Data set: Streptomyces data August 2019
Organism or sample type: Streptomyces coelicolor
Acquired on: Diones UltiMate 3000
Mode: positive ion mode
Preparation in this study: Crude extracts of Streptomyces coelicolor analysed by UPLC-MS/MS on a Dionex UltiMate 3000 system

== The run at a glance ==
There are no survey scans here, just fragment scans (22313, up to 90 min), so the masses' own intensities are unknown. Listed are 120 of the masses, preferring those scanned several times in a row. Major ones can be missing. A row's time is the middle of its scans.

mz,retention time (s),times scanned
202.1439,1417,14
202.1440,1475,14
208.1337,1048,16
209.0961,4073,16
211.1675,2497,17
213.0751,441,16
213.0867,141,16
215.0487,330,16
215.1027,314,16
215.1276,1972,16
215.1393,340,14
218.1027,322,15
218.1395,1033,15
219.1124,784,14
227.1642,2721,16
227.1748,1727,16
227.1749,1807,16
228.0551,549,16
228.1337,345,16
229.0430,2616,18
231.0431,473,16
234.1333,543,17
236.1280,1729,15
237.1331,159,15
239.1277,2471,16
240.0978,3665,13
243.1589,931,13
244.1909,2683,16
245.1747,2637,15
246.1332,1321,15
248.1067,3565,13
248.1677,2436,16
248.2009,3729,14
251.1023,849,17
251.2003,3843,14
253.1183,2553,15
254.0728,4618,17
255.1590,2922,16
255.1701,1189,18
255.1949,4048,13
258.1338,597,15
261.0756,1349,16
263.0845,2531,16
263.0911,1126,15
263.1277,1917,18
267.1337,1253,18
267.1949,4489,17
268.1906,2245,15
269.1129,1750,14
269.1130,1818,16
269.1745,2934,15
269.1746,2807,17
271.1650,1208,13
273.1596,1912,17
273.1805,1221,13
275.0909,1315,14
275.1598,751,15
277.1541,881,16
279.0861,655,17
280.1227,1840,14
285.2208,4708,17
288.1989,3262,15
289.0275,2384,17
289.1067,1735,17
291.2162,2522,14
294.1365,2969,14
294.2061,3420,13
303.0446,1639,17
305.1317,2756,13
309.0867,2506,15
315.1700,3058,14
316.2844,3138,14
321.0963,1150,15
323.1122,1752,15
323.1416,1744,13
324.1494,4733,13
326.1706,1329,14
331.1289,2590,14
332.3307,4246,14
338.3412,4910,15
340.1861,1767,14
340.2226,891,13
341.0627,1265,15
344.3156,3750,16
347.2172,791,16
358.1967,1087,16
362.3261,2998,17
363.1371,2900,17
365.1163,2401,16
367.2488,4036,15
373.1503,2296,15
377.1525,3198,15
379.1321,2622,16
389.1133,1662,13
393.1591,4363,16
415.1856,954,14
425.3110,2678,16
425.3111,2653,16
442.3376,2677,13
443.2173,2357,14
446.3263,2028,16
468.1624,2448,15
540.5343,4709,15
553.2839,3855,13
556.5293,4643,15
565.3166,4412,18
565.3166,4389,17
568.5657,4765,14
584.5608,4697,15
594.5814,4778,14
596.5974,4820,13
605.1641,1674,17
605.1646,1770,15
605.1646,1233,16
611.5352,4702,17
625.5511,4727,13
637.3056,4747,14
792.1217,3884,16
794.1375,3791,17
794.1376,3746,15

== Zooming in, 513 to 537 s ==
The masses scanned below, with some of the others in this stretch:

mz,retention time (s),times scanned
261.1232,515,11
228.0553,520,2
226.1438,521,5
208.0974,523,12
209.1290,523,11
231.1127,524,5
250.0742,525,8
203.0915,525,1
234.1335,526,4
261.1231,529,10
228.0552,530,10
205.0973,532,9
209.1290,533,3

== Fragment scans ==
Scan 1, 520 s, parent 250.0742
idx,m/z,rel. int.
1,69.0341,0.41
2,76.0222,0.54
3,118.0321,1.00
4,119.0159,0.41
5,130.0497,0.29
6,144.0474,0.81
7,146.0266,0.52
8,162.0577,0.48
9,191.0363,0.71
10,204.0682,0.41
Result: Ion C9H16NO5S+, likely [M+H]+ of C9H15NO5S; structure open. Likely class: Carboxylic acids and derivatives.
Annotated peaks:
204.0682 C8H14NO3S+ loss of CH2O2
191.0363 C7H11O4S+ loss of C2H5NO
162.0577 C6H12NO2S+ loss of C3H4O3
146.0266 C5H8NO2S+ loss of C4H8O3
144.0474 C6H10NOS+ loss of C3H6O4
130.0497 C5H8NO3+ loss of C4H8O2S
119.0159 C4H7O2S+ loss of C5H9NO3
118.0321 C4H8NOS+ loss of C5H8O4
76.0222 C2H6NS+ loss of C7H10O5
69.0341 C4H5O+ loss of C5H11NO4S
Possible structures for C9H15NO5S [M+H]+ (probability):
CC(=O)NC(CSCC(C)C(=O)O)C(=O)O: 35%
3-[(2R)-2-acetamido-2-carboxyethyl]sulfanylbutanoic acid, CC(=O)NC(CSC(C)CC(=O)O)C(=O)O: 26%
something else: 39%

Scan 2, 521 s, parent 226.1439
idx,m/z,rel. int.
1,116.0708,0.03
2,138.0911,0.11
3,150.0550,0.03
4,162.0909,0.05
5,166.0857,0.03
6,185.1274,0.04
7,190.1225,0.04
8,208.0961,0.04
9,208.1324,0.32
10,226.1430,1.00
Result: Ion C12H20NO3+, likely [M+H]+ of C12H19NO3; structure open.
Annotated peaks:
226.1430 C12H20NO3+ precursor
208.1324 C12H18NO2+ loss of H2O
190.1225 C12H16NO+ loss of 2 H2O
166.0857 C9H12NO2+ loss of C3H8O
162.0909 C10H12NO+
138.0911 C8H12NO+ loss of C4H8O2
116.0708 C5H10NO2+ loss of C7H10O

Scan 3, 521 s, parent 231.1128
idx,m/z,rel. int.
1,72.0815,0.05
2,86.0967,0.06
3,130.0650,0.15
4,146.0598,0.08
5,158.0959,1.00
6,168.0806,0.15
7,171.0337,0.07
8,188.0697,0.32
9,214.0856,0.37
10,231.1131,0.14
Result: [M+H]+ of Tetrahydroharman-3-carboxylic acid (C13H14N2O2); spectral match. CC1NC(C(=O)O)Cc2c1[nH]c1ccccc21. Belongs to Harmala alkaloids.
Annotated peaks:
231.1131 C13H15N2O2+ precursor
214.0856 C13H12NO2+ loss of NH3
188.0697 C11H10NO2+ loss of C2H5N
168.0806 C12H10N+ loss of CH5NO2
158.0959 C11H12N+ loss of C2H3NO2
146.0598 C9H8NO+ loss of C4H7NO
130.0650 C9H8N+ indolylmethyl (quinolinium)

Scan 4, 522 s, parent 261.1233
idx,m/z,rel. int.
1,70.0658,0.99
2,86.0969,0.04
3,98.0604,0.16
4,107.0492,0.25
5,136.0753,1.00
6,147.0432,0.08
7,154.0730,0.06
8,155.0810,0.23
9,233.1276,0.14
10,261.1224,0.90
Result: Putatively cyclo(tyrosyl-prolyl) (C14H16N2O3, [M+H]+): O=C1C(Cc2ccc(O)cc2)N=C(O)C2CCCN12. Belongs to Organic acids and derivatives / Carboxylic acids and derivatives.
Annotated peaks:
261.1224 C14H17N2O3+ precursor
233.1276 C13H17N2O2+ loss of CO
155.0810 C7H11N2O2+ loss of C7H6O
147.0432 C9H7O2+ loss of C5H10N2O
136.0753 C8H10NO+ tyrosine immonium
107.0492 C7H7O+ hydroxybenzyl
98.0604 C5H8NO+ loss of C9H9NO2
70.0658 C4H8N+ pyrrolinium (proline/pyrrolidine immonium)

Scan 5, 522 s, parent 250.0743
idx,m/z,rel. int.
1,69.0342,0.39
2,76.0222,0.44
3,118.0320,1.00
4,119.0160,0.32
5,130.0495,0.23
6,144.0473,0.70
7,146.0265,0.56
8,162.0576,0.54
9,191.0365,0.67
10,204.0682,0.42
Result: Ion C9H16NO5S+, likely [M+H]+ of C9H15NO5S; structure open. Likely class: Carboxylic acids and derivatives.
Annotated peaks:
204.0682 C8H14NO3S+ loss of CH2O2
191.0365 C7H11O4S+ loss of C2H5NO
162.0576 C6H12NO2S+ loss of C3H4O3
146.0265 C5H8NO2S+ loss of C4H8O3
144.0473 C6H10NOS+ loss of C3H6O4
130.0495 C5H8NO3+ loss of C4H8O2S
119.0160 C4H7O2S+ loss of C5H9NO3
118.0320 C4H8NOS+ loss of C5H8O4
76.0222 C2H6NS+ loss of C7H10O5
69.0342 C4H5O+ loss of C5H11NO4S
Possible structures for C9H15NO5S [M+H]+ (probability):
CC(=O)NC(CSCC(C)C(=O)O)C(=O)O: 35%
3-[(2R)-2-acetamido-2-carboxyethyl]sulfanylbutanoic acid, CC(=O)NC(CSC(C)CC(=O)O)C(=O)O: 26%
something else: 39%

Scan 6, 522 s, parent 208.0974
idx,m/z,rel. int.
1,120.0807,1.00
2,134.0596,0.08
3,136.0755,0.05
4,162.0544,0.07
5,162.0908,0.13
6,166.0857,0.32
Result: Level 2: N-acetylphenylalanine | C11H13NO3 | [M+H]+ | CC(=O)NC(Cc1ccccc1)C(=O)O. Belongs to Carboxylic acids and derivatives.
Annotated peaks:
166.0857 C9H12NO2+ loss of C2H2O
162.0908 C10H12NO+ loss of CH2O2
120.0807 C8H10N+ phenylalanine immonium

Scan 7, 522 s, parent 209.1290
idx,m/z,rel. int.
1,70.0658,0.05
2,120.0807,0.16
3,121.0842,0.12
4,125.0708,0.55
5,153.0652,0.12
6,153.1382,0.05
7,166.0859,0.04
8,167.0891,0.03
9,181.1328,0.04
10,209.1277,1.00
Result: Composition C11H17N2O2+; not identified further.
Annotated peaks:
209.1277 C11H17N2O2+ precursor
181.1328 C10H17N2O+ loss of CO
166.0859 C9H12NO2+ loss of C2H5N
153.1382 C9H17N2+ loss of C2O2
153.0652 C7H9N2O2+ loss of C4H8
125.0708 C6H9N2O+ loss of C5H8O
120.0807 C8H10N+ loss of C3H7NO2
70.0658 C4H8N+ loss of C7H9NO2

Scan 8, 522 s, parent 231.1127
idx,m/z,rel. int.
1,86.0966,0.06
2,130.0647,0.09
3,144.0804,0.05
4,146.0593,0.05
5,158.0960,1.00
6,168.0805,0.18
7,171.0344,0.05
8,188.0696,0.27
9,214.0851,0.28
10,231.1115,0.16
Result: C13H14N2O2, seen as [M+H]+. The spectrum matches Tetrahydroharman-3-carboxylic acid, c1cccc2c3c([nH]c12)C(C)NC(C(=O)O)C3 (MSI level 2). Belongs to Harmala alkaloids.
Annotated peaks:
231.1115 C13H15N2O2+ precursor
214.0851 C13H12NO2+ loss of NH3
188.0696 C11H10NO2+ loss of C2H5N
168.0805 C12H10N+ loss of CH5NO2
158.0960 C11H12N+ loss of C2H3NO2
146.0593 C9H8NO+ loss of C4H7NO
144.0804 C10H10N+ loss of C3H5NO2
130.0647 C9H8N+ indolylmethyl (quinolinium)

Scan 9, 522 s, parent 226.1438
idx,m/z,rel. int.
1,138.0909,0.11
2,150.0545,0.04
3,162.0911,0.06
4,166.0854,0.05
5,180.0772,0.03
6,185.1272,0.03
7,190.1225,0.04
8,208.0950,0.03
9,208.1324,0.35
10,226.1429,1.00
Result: Ion C12H20NO3+, likely [M+H]+ of C12H19NO3; structure open.
Annotated peaks:
226.1429 C12H20NO3+ precursor
208.1324 C12H18NO2+ loss of H2O
190.1225 C12H16NO+ loss of 2 H2O
166.0854 C9H12NO2+ loss of C3H8O
162.0911 C10H12NO+
138.0909 C8H12NO+ loss of C4H8O2

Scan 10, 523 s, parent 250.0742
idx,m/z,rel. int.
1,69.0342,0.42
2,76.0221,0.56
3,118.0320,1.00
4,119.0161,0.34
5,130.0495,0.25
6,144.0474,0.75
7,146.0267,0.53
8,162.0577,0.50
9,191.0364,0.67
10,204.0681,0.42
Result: Ion C9H16NO5S+, likely [M+H]+ of C9H15NO5S; structure open. Likely class: Carboxylic acids and derivatives.
Annotated peaks:
204.0681 C8H14NO3S+ loss of CH2O2
191.0364 C7H11O4S+ loss of C2H5NO
162.0577 C6H12NO2S+ loss of C3H4O3
146.0267 C5H8NO2S+ loss of C4H8O3
144.0474 C6H10NOS+ loss of C3H6O4
130.0495 C5H8NO3+ loss of C4H8O2S
119.0161 C4H7O2S+ loss of C5H9NO3
118.0320 C4H8NOS+ loss of C5H8O4
76.0221 C2H6NS+ loss of C7H10O5
69.0342 C4H5O+ loss of C5H11NO4S
Possible structures for C9H15NO5S [M+H]+ (probability):
CC(=O)NC(CSCC(C)C(=O)O)C(=O)O: 35%
3-[(2R)-2-acetamido-2-carboxyethyl]sulfanylbutanoic acid, CC(=O)NC(CSC(C)CC(=O)O)C(=O)O: 26%
something else: 39%

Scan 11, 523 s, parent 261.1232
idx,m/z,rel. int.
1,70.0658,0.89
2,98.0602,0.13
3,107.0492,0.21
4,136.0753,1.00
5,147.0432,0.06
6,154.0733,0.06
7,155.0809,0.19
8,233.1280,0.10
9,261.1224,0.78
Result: [M+H]+, C14H16N2O3, O=C1C(Cc2ccc(O)cc2)N=C(O)C2CCCN12, cyclo(tyrosyl-prolyl) [level 2]. (Organic acids and derivatives / Carboxylic acids and derivatives).
Annotated peaks:
261.1224 C14H17N2O3+ precursor
233.1280 C13H17N2O2+ loss of CO
155.0809 C7H11N2O2+ loss of C7H6O
147.0432 C9H7O2+ loss of C5H10N2O
136.0753 C8H10NO+ tyrosine immonium
107.0492 C7H7O+ hydroxybenzyl
98.0602 C5H8NO+ loss of C9H9NO2
70.0658 C4H8N+ pyrrolinium (proline/pyrrolidine immonium)

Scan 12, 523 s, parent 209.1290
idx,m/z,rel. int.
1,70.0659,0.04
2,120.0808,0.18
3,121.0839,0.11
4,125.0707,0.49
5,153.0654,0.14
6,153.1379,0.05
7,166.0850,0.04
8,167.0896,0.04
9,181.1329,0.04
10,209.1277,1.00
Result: Ion formula probably C11H17N2O2+.
Annotated peaks:
209.1277 C11H17N2O2+ precursor
181.1329 C10H17N2O+ loss of CO
166.0850 C9H12NO2+ loss of C2H5N
153.1379 C9H17N2+ loss of C2O2
153.0654 C7H9N2O2+ loss of C4H8
125.0707 C6H9N2O+ loss of C5H8O
120.0808 C8H10N+ loss of C3H7NO2
70.0659 C4H8N+ loss of C7H9NO2

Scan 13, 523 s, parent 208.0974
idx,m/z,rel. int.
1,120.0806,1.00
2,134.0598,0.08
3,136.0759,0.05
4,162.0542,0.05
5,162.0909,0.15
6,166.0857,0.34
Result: Level 2: N-acetylphenylalanine | C11H13NO3 | [M+H]+ | CC(=O)NC(Cc1ccccc1)C(=O)O. (Organic acids and derivatives / Carboxylic acids and derivatives).
Annotated peaks:
166.0857 C9H12NO2+ loss of C2H2O
162.0909 C10H12NO+ loss of CH2O2
120.0806 C8H10N+ phenylalanine immonium

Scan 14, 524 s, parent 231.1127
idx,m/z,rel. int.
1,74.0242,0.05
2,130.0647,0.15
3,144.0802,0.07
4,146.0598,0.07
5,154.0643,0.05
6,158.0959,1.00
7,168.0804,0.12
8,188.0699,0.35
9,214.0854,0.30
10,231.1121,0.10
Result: Putatively Tetrahydroharman-3-carboxylic acid (C13H14N2O2, [M+H]+): CC1NC(C(=O)O)Cc2c1[nH]c1ccccc21. Compound class: Alkaloids and derivatives / Harmala alkaloids.
Annotated peaks:
231.1121 C13H15N2O2+ precursor
214.0854 C13H12NO2+ loss of NH3
188.0699 C11H10NO2+ loss of C2H5N
168.0804 C12H10N+ loss of CH5NO2
158.0959 C11H12N+ loss of C2H3NO2
154.0643 C11H8N+ loss of C2H7NO2
146.0598 C9H8NO+ loss of C4H7NO
144.0802 C10H10N+ loss of C3H5NO2
130.0647 C9H8N+ indolylmethyl (quinolinium)
74.0242 C2H4NO2+ loss of C11H11N

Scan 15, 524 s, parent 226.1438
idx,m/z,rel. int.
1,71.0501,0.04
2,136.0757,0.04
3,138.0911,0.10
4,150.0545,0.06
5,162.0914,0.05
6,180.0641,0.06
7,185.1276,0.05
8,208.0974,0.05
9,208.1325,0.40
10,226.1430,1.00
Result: Ion C12H20NO3+, likely [M+H]+ of C12H19NO3; structure open.
Annotated peaks:
226.1430 C12H20NO3+ precursor
208.1325 C12H18NO2+ loss of H2O
162.0914 C10H12NO+
138.0911 C8H12NO+ loss of C4H8O2
136.0757 C8H10NO+ loss of C4H10O2

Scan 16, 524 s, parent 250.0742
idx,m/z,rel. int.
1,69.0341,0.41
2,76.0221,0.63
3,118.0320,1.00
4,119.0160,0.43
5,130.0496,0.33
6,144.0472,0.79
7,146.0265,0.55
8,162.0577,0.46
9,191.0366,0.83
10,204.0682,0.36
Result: Ion C9H16NO5S+, likely [M+H]+ of C9H15NO5S; structure open. Likely class: Carboxylic acids and derivatives.
Annotated peaks:
204.0682 C8H14NO3S+ loss of CH2O2
191.0366 C7H11O4S+ loss of C2H5NO
162.0577 C6H12NO2S+ loss of C3H4O3
146.0265 C5H8NO2S+ loss of C4H8O3
144.0472 C6H10NOS+ loss of C3H6O4
130.0496 C5H8NO3+ loss of C4H8O2S
119.0160 C4H7O2S+ loss of C5H9NO3
118.0320 C4H8NOS+ loss of C5H8O4
76.0221 C2H6NS+ loss of C7H10O5
69.0341 C4H5O+ loss of C5H11NO4S
Possible structures for C9H15NO5S [M+H]+ (probability):
CC(=O)NC(CSCC(C)C(=O)O)C(=O)O: 35%
3-[(2R)-2-acetamido-2-carboxyethyl]sulfanylbutanoic acid, CC(=O)NC(CSC(C)CC(=O)O)C(=O)O: 26%
something else: 39%

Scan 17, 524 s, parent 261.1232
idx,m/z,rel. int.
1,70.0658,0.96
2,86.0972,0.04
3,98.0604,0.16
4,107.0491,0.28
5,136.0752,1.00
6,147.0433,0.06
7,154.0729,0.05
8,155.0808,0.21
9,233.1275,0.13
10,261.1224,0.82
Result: [M+H]+ of cyclo(tyrosyl-prolyl) (C14H16N2O3); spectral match. O=C1C(Cc2ccc(O)cc2)N=C(O)C2CCCN12. (Organic acids and derivatives / Carboxylic acids and derivatives).
Annotated peaks:
261.1224 C14H17N2O3+ precursor
233.1275 C13H17N2O2+ loss of CO
155.0808 C7H11N2O2+ loss of C7H6O
147.0433 C9H7O2+ loss of C5H10N2O
136.0752 C8H10NO+ tyrosine immonium
107.0491 C7H7O+ hydroxybenzyl
98.0604 C5H8NO+ loss of C9H9NO2
70.0658 C4H8N+ pyrrolinium (proline/pyrrolidine immonium)

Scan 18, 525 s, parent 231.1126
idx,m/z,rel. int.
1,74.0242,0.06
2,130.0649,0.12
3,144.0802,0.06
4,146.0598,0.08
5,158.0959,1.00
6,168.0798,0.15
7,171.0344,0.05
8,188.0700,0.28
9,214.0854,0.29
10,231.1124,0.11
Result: Neutral formula C13H14N2O2 ([M+H]+); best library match Tetrahydroharman-3-carboxylic acid, SMILES CC1NC(C(=O)O)Cc2c1[nH]c1ccccc21. Compound class: Alkaloids and derivatives > Harmala alkaloids.
Annotated peaks:
231.1124 C13H15N2O2+ precursor
214.0854 C13H12NO2+ loss of NH3
188.0700 C11H10NO2+ loss of C2H5N
168.0798 C12H10N+ loss of CH5NO2
158.0959 C11H12N+ loss of C2H3NO2
146.0598 C9H8NO+ loss of C4H7NO
144.0802 C10H10N+ loss of C3H5NO2
130.0649 C9H8N+ indolylmethyl (quinolinium)
74.0242 C2H4NO2+ loss of C11H11N

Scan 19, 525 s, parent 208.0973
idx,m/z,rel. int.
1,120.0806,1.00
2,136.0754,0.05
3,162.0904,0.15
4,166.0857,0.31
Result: Likely N-acetylphenylalanine, CC(=O)NC(Cc1ccccc1)C(=O)O or a close isomer (C11H13NO3, [M+H]+). Likely class: Carboxylic acids and derivatives.
Annotated peaks:
166.0857 C9H12NO2+ loss of C2H2O
162.0904 C10H12NO+ loss of CH2O2
136.0754 C8H10NO+ loss of C3H4O2
120.0806 C8H10N+ loss of C3H4O3
Possible structures for C11H13NO3 [M+H]+ (probability):
N-acetylphenylalanine, CC(=O)NC(Cc1ccccc1)C(=O)O: 46%
something else: 54%

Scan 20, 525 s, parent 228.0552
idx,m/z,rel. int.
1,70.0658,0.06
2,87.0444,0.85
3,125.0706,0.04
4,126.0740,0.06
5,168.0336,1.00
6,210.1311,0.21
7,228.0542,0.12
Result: [M+H]+ of C8H15Cl2NO2; best candidate, uncertain: 2-[bis(2-chloroethyl)amino]ethyl acetate, CC(=O)OCCN(CCCl)CCCl. Likely class: Organonitrogen compounds.
Annotated peaks:
228.0542 C8H16Cl2NO2+ precursor
168.0336 C6H12Cl2N+ loss of C2H4O2
87.0444 C4H7O2+ loss of C4H9Cl2N
70.0658 C4H8N+ loss of C4H8Cl2O2
Possible structures for C8H15Cl2NO2 [M+H]+ (probability):
2-[bis(2-chloroethyl)amino]ethyl acetate, CC(=O)OCCN(CCCl)CCCl: 68%
something else: 32%

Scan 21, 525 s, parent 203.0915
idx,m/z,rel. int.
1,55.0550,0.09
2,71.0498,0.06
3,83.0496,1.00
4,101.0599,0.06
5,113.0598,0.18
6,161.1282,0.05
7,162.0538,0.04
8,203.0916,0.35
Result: Ion C9H15O5+, likely [M+H]+ of C9H14O5; structure open. Likely class: Carboxylic acids and derivatives.
Annotated peaks:
203.0916 C9H15O5+ precursor
113.0598 C6H9O2+ loss of C3H6O3
101.0599 C5H9O2+ loss of C4H6O3
83.0496 C5H7O+ loss of C4H8O4
71.0498 C4H7O+ loss of C5H8O4
55.0550 C4H7+ loss of C5H8O5
Possible structures (probability):
CC(=O)OCC12COC(C)(OC1)OC2 as [M+H]+: 11%
[3-(acetyloxymethyl)oxetan-3-yl]methyl acetate, CC(=O)OCC1(COC(C)=O)COC1 as [M+H]+: 11%
CC(=O)OCC(CO)(CO)COC(C)=O as [M+H-H2O]+: 10%
something else: 68%

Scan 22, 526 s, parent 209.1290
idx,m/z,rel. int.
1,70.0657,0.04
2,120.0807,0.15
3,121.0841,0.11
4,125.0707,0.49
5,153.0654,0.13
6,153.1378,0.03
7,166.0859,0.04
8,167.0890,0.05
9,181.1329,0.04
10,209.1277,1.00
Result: Ion formula probably C11H17N2O2+.
Annotated peaks:
209.1277 C11H17N2O2+ precursor
181.1329 C10H17N2O+ loss of CO
166.0859 C9H12NO2+ loss of C2H5N
153.1378 C9H17N2+ loss of C2O2
153.0654 C7H9N2O2+ loss of C4H8
125.0707 C6H9N2O+ loss of C5H8O
120.0807 C8H10N+ loss of C3H7NO2
70.0657 C4H8N+ loss of C7H9NO2

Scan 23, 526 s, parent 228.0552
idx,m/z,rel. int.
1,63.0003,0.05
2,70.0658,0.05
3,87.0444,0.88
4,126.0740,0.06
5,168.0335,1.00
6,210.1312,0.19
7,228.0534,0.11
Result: [M+H]+ of C8H15Cl2NO2; best candidate, uncertain: 2-[bis(2-chloroethyl)amino]ethyl acetate, CC(=O)OCCN(CCCl)CCCl. Likely class: Organonitrogen compounds.
Annotated peaks:
228.0534 C8H16Cl2NO2+ precursor
168.0335 C6H12Cl2N+ loss of C2H4O2
87.0444 C4H7O2+ loss of C4H9Cl2N
70.0658 C4H8N+ loss of C4H8Cl2O2
63.0003 C2H4Cl+ loss of C6H12ClNO2
Possible structures for C8H15Cl2NO2 [M+H]+ (probability):
2-[bis(2-chloroethyl)amino]ethyl acetate, CC(=O)OCCN(CCCl)CCCl: 68%
something else: 32%

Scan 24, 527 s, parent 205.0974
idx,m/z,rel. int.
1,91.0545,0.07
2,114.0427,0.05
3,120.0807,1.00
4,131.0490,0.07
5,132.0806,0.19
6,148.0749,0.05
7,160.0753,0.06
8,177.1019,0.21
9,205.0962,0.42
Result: Tentatively O=C1CNC(=O)C(Cc2ccccc2)N1 or a related isomer (C11H12N2O2, [M+H]+). Likely class: Carboxylic acids and derivatives.
Annotated peaks:
205.0962 C11H13N2O2+ precursor
177.1019 C10H13N2O+ loss of CO
160.0753 C10H10NO+ loss of CH3NO
148.0749 C9H10NO+ loss of C2H3NO
132.0806 C9H10N+ loss of C2H3NO2
131.0490 C9H7O+ loss of C2H6N2O
120.0807 C8H10N+ loss of C3H3NO2
91.0545 C7H7+ loss of C4H6N2O2

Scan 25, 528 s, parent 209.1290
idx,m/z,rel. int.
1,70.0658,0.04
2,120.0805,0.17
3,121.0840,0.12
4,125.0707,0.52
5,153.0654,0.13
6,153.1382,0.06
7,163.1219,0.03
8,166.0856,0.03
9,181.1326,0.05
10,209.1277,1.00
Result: Ion formula probably C11H17N2O2+.
Annotated peaks:
209.1277 C11H17N2O2+ precursor
181.1326 C10H17N2O+ loss of CO
166.0856 C9H12NO2+ loss of C2H5N
163.1219 C10H15N2+ loss of CH2O2
153.1382 C9H17N2+ loss of C2O2
153.0654 C7H9N2O2+ loss of C4H8
125.0707 C6H9N2O+ loss of C5H8O
120.0805 C8H10N+ loss of C3H7NO2
70.0658 C4H8N+ loss of C7H9NO2

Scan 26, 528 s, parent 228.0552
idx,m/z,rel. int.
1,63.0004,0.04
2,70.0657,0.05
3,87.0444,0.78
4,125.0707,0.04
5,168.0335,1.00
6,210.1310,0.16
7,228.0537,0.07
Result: [M+H]+ of C8H15Cl2NO2; best candidate, uncertain: 2-[bis(2-chloroethyl)amino]ethyl acetate, CC(=O)OCCN(CCCl)CCCl. Likely class: Organonitrogen compounds.
Annotated peaks:
228.0537 C8H16Cl2NO2+ precursor
168.0335 C6H12Cl2N+ loss of C2H4O2
87.0444 C4H7O2+ loss of C4H9Cl2N
70.0657 C4H8N+ loss of C4H8Cl2O2
63.0004 C2H4Cl+ loss of C6H12ClNO2
Possible structures for C8H15Cl2NO2 [M+H]+ (probability):
2-[bis(2-chloroethyl)amino]ethyl acetate, CC(=O)OCCN(CCCl)CCCl: 68%
something else: 32%

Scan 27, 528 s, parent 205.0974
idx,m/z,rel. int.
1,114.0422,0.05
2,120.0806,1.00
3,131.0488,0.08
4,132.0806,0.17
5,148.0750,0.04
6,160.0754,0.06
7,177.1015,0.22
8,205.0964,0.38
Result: Tentatively O=C1CNC(=O)C(Cc2ccccc2)N1 or a related isomer (C11H12N2O2, [M+H]+). Likely class: Carboxylic acids and derivatives.
Annotated peaks:
205.0964 C11H13N2O2+ precursor
177.1015 C10H13N2O+ loss of CO
160.0754 C10H10NO+ loss of CH3NO
148.0750 C9H10NO+ loss of C2H3NO
132.0806 C9H10N+ loss of C2H3NO2
131.0488 C9H7O+ loss of C2H6N2O
120.0806 C8H10N+ loss of C3H3NO2

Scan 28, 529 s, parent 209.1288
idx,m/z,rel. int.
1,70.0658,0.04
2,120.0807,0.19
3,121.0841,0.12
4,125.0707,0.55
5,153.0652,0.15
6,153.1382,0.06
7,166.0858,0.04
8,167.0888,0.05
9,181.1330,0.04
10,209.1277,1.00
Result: Ion formula probably C11H17N2O2+.
Annotated peaks:
209.1277 C11H17N2O2+ precursor
181.1330 C10H17N2O+ loss of CO
166.0858 C9H12NO2+ loss of C2H5N
153.1382 C9H17N2+ loss of C2O2
153.0652 C7H9N2O2+ loss of C4H8
125.0707 C6H9N2O+ loss of C5H8O
120.0807 C8H10N+ loss of C3H7NO2
70.0658 C4H8N+ loss of C7H9NO2

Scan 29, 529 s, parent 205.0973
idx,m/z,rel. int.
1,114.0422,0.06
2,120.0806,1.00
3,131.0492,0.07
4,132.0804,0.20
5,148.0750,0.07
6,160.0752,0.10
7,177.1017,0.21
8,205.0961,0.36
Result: Tentatively O=C1CNC(=O)C(Cc2ccccc2)N1 or a related isomer (C11H12N2O2, [M+H]+). Likely class: Carboxylic acids and derivatives.
Annotated peaks:
205.0961 C11H13N2O2+ precursor
177.1017 C10H13N2O+ loss of CO
160.0752 C10H10NO+ loss of CH3NO
148.0750 C9H10NO+ loss of C2H3NO
132.0804 C9H10N+ loss of C2H3NO2
131.0492 C9H7O+ loss of C2H6N2O
120.0806 C8H10N+ loss of C3H3NO2

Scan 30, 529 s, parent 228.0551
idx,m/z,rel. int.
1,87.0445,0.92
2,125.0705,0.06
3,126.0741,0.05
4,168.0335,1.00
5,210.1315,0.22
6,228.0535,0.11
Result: [M+H]+ of C8H15Cl2NO2; best candidate, uncertain: 2-[bis(2-chloroethyl)amino]ethyl acetate, CC(=O)OCCN(CCCl)CCCl. Likely class: Organonitrogen compounds.
Annotated peaks:
228.0535 C8H16Cl2NO2+ precursor
168.0335 C6H12Cl2N+ loss of C2H4O2
87.0445 C4H7O2+ loss of C4H9Cl2N
Possible structures for C8H15Cl2NO2 [M+H]+ (probability):
2-[bis(2-chloroethyl)amino]ethyl acetate, CC(=O)OCCN(CCCl)CCCl: 68%
something else: 32%

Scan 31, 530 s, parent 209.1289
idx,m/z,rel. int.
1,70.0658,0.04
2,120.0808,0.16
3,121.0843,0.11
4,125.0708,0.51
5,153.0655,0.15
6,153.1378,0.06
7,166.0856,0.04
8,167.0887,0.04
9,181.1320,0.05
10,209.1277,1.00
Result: Ion formula probably C11H17N2O2+.
Annotated peaks:
209.1277 C11H17N2O2+ precursor
181.1320 C10H17N2O+ loss of CO
166.0856 C9H12NO2+ loss of C2H5N
153.1378 C9H17N2+ loss of C2O2
153.0655 C7H9N2O2+ loss of C4H8
125.0708 C6H9N2O+ loss of C5H8O
120.0808 C8H10N+ loss of C3H7NO2
70.0658 C4H8N+ loss of C7H9NO2

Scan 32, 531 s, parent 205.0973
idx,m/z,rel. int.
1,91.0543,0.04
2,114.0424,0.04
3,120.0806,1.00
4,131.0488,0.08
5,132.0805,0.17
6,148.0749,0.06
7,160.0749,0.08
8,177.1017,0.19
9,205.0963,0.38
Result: Tentatively O=C1CNC(=O)C(Cc2ccccc2)N1 or a related isomer (C11H12N2O2, [M+H]+). Likely class: Carboxylic acids and derivatives.
Annotated peaks:
205.0963 C11H13N2O2+ precursor
177.1017 C10H13N2O+ loss of CO
160.0749 C10H10NO+ loss of CH3NO
148.0749 C9H10NO+ loss of C2H3NO
132.0805 C9H10N+ loss of C2H3NO2
131.0488 C9H7O+ loss of C2H6N2O
120.0806 C8H10N+ loss of C3H3NO2
91.0543 C7H7+ loss of C4H6N2O2

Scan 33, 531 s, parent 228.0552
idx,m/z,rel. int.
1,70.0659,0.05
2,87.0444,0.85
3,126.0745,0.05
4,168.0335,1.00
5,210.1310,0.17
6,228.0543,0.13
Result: [M+H]+ of C8H15Cl2NO2; best candidate, uncertain: 2-[bis(2-chloroethyl)amino]ethyl acetate, CC(=O)OCCN(CCCl)CCCl. Likely class: Organonitrogen compounds.
Annotated peaks:
228.0543 C8H16Cl2NO2+ precursor
168.0335 C6H12Cl2N+ loss of C2H4O2
87.0444 C4H7O2+ loss of C4H9Cl2N
70.0659 C4H8N+ loss of C4H8Cl2O2
Possible structures for C8H15Cl2NO2 [M+H]+ (probability):
2-[bis(2-chloroethyl)amino]ethyl acetate, CC(=O)OCCN(CCCl)CCCl: 68%
something else: 32%

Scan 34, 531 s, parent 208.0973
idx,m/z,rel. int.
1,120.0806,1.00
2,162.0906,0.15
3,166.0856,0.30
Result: Likely N-acetylphenylalanine, CC(=O)NC(Cc1ccccc1)C(=O)O or a close isomer (C11H13NO3, [M+H]+). Likely class: Carboxylic acids and derivatives.
Annotated peaks:
166.0856 C9H12NO2+ loss of C2H2O
162.0906 C10H12NO+ loss of CH2O2
120.0806 C8H10N+ loss of C3H4O3
Possible structures for C11H13NO3 [M+H]+ (probability):
N-acetylphenylalanine, CC(=O)NC(Cc1ccccc1)C(=O)O: 46%
something else: 54%

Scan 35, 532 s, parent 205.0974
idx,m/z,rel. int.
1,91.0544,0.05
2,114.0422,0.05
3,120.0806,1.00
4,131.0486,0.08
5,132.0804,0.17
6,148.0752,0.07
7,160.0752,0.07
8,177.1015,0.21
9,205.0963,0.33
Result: Tentatively O=C1CNC(=O)C(Cc2ccccc2)N1 or a related isomer (C11H12N2O2, [M+H]+). Likely class: Carboxylic acids and derivatives.
Annotated peaks:
205.0963 C11H13N2O2+ precursor
177.1015 C10H13N2O+ loss of CO
160.0752 C10H10NO+ loss of CH3NO
148.0752 C9H10NO+ loss of C2H3NO
132.0804 C9H10N+ loss of C2H3NO2
131.0486 C9H7O+ loss of C2H6N2O
120.0806 C8H10N+ loss of C3H3NO2
91.0544 C7H7+ loss of C4H6N2O2

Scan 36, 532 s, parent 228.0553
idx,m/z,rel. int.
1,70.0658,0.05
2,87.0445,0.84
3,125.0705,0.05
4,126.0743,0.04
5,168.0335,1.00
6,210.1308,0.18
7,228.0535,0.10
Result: [M+H]+ of C8H15Cl2NO2; best candidate, uncertain: 2-[bis(2-chloroethyl)amino]ethyl acetate, CC(=O)OCCN(CCCl)CCCl. Likely class: Organonitrogen compounds.
Annotated peaks:
228.0535 C8H16Cl2NO2+ precursor
168.0335 C6H12Cl2N+ loss of C2H4O2
87.0445 C4H7O2+ loss of C4H9Cl2N
70.0658 C4H8N+ loss of C4H8Cl2O2
Possible structures for C8H15Cl2NO2 [M+H]+ (probability):
2-[bis(2-chloroethyl)amino]ethyl acetate, CC(=O)OCCN(CCCl)CCCl: 68%
something else: 32%

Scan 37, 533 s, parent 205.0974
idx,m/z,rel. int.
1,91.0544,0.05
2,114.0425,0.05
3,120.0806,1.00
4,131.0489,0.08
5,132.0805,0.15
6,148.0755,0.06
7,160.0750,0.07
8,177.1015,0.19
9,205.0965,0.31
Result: Tentatively O=C1CNC(=O)C(Cc2ccccc2)N1 or a related isomer (C11H12N2O2, [M+H]+). Likely class: Carboxylic acids and derivatives.
Annotated peaks:
205.0965 C11H13N2O2+ precursor
177.1015 C10H13N2O+ loss of CO
160.0750 C10H10NO+ loss of CH3NO
148.0755 C9H10NO+ loss of C2H3NO
132.0805 C9H10N+ loss of C2H3NO2
131.0489 C9H7O+ loss of C2H6N2O
120.0806 C8H10N+ loss of C3H3NO2
91.0544 C7H7+ loss of C4H6N2O2

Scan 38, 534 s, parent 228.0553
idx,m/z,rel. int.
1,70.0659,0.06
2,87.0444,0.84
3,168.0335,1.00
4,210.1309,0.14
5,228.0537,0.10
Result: [M+H]+ of C8H15Cl2NO2; best candidate, uncertain: 2-[bis(2-chloroethyl)amino]ethyl acetate, CC(=O)OCCN(CCCl)CCCl. Likely class: Organonitrogen compounds.
Annotated peaks:
228.0537 C8H16Cl2NO2+ precursor
168.0335 C6H12Cl2N+ loss of C2H4O2
87.0444 C4H7O2+ loss of C4H9Cl2N
70.0659 C4H8N+ loss of C4H8Cl2O2
Possible structures for C8H15Cl2NO2 [M+H]+ (probability):
2-[bis(2-chloroethyl)amino]ethyl acetate, CC(=O)OCCN(CCCl)CCCl: 68%
something else: 32%

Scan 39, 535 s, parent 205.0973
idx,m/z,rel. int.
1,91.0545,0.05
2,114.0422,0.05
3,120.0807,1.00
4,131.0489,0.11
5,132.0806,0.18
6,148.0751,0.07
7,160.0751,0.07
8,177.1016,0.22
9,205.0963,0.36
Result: Tentatively O=C1CNC(=O)C(Cc2ccccc2)N1 or a related isomer (C11H12N2O2, [M+H]+). Likely class: Carboxylic acids and derivatives.
Annotated peaks:
205.0963 C11H13N2O2+ precursor
177.1016 C10H13N2O+ loss of CO
160.0751 C10H10NO+ loss of CH3NO
148.0751 C9H10NO+ loss of C2H3NO
132.0806 C9H10N+ loss of C2H3NO2
131.0489 C9H7O+ loss of C2H6N2O
120.0807 C8H10N+ loss of C3H3NO2
91.0545 C7H7+ loss of C4H6N2O2

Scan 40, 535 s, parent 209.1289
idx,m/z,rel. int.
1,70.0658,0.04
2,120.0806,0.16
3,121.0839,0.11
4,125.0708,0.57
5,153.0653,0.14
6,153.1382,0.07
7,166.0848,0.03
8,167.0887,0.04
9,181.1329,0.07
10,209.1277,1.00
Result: Ion formula probably C11H17N2O2+.
Annotated peaks:
209.1277 C11H17N2O2+ precursor
181.1329 C10H17N2O+ loss of CO
166.0848 C9H12NO2+ loss of C2H5N
153.1382 C9H17N2+ loss of C2O2
153.0653 C7H9N2O2+ loss of C4H8
125.0708 C6H9N2O+ loss of C5H8O
120.0806 C8H10N+ loss of C3H7NO2
70.0658 C4H8N+ loss of C7H9NO2

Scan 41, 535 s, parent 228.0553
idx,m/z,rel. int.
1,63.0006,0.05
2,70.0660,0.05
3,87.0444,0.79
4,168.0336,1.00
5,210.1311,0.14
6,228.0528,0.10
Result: [M+H]+ of C8H15Cl2NO2; best candidate, uncertain: 2-[bis(2-chloroethyl)amino]ethyl acetate, CC(=O)OCCN(CCCl)CCCl. Likely class: Organonitrogen compounds.
Annotated peaks:
228.0528 C8H16Cl2NO2+ precursor
168.0336 C6H12Cl2N+ loss of C2H4O2
87.0444 C4H7O2+ loss of C4H9Cl2N
Possible structures for C8H15Cl2NO2 [M+H]+ (probability):
2-[bis(2-chloroethyl)amino]ethyl acetate, CC(=O)OCCN(CCCl)CCCl: 68%
something else: 32%

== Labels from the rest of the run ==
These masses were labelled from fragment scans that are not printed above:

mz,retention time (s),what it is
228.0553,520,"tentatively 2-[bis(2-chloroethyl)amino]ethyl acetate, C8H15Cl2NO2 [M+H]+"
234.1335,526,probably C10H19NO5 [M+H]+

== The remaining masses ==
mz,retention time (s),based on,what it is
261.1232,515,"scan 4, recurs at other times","putatively cyclo(tyrosyl-prolyl), C14H16N2O3 [M+H]+ (perhaps background, or a peak's tail)"
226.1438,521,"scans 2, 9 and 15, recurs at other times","probably C12H19NO3 [M+H]+ (perhaps background, or a peak's tail)"
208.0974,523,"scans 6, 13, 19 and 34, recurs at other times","putatively N-acetylphenylalanine, C11H13NO3 [M+H]+ (perhaps background, or a peak's tail)"
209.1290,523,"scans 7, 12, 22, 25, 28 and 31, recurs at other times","C11H17N2O2+ (perhaps background, or a peak's tail)"
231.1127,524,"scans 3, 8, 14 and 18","putatively Tetrahydroharman-3-carboxylic acid, C13H14N2O2 [M+H]+"
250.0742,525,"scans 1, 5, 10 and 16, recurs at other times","probably C9H15NO5S [M+H]+ (perhaps background, or a peak's tail)"
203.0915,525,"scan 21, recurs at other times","probably C9H14O5 [M+H]+ (perhaps background, or a peak's tail)"
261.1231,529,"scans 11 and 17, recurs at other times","putatively cyclo(tyrosyl-prolyl), C14H16N2O3 [M+H]+ (perhaps background, or a peak's tail)"
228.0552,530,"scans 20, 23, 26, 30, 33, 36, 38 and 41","tentatively 2-[bis(2-chloroethyl)amino]ethyl acetate, C8H15Cl2NO2 [M+H]+"
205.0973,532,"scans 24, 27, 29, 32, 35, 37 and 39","tentatively O=C1CNC(=O)C(Cc2ccccc2)N1 or an isomer, C11H12N2O2 [M+H]+"
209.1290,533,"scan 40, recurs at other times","tentatively C11H17N2O2+ (perhaps background, or a peak's tail)"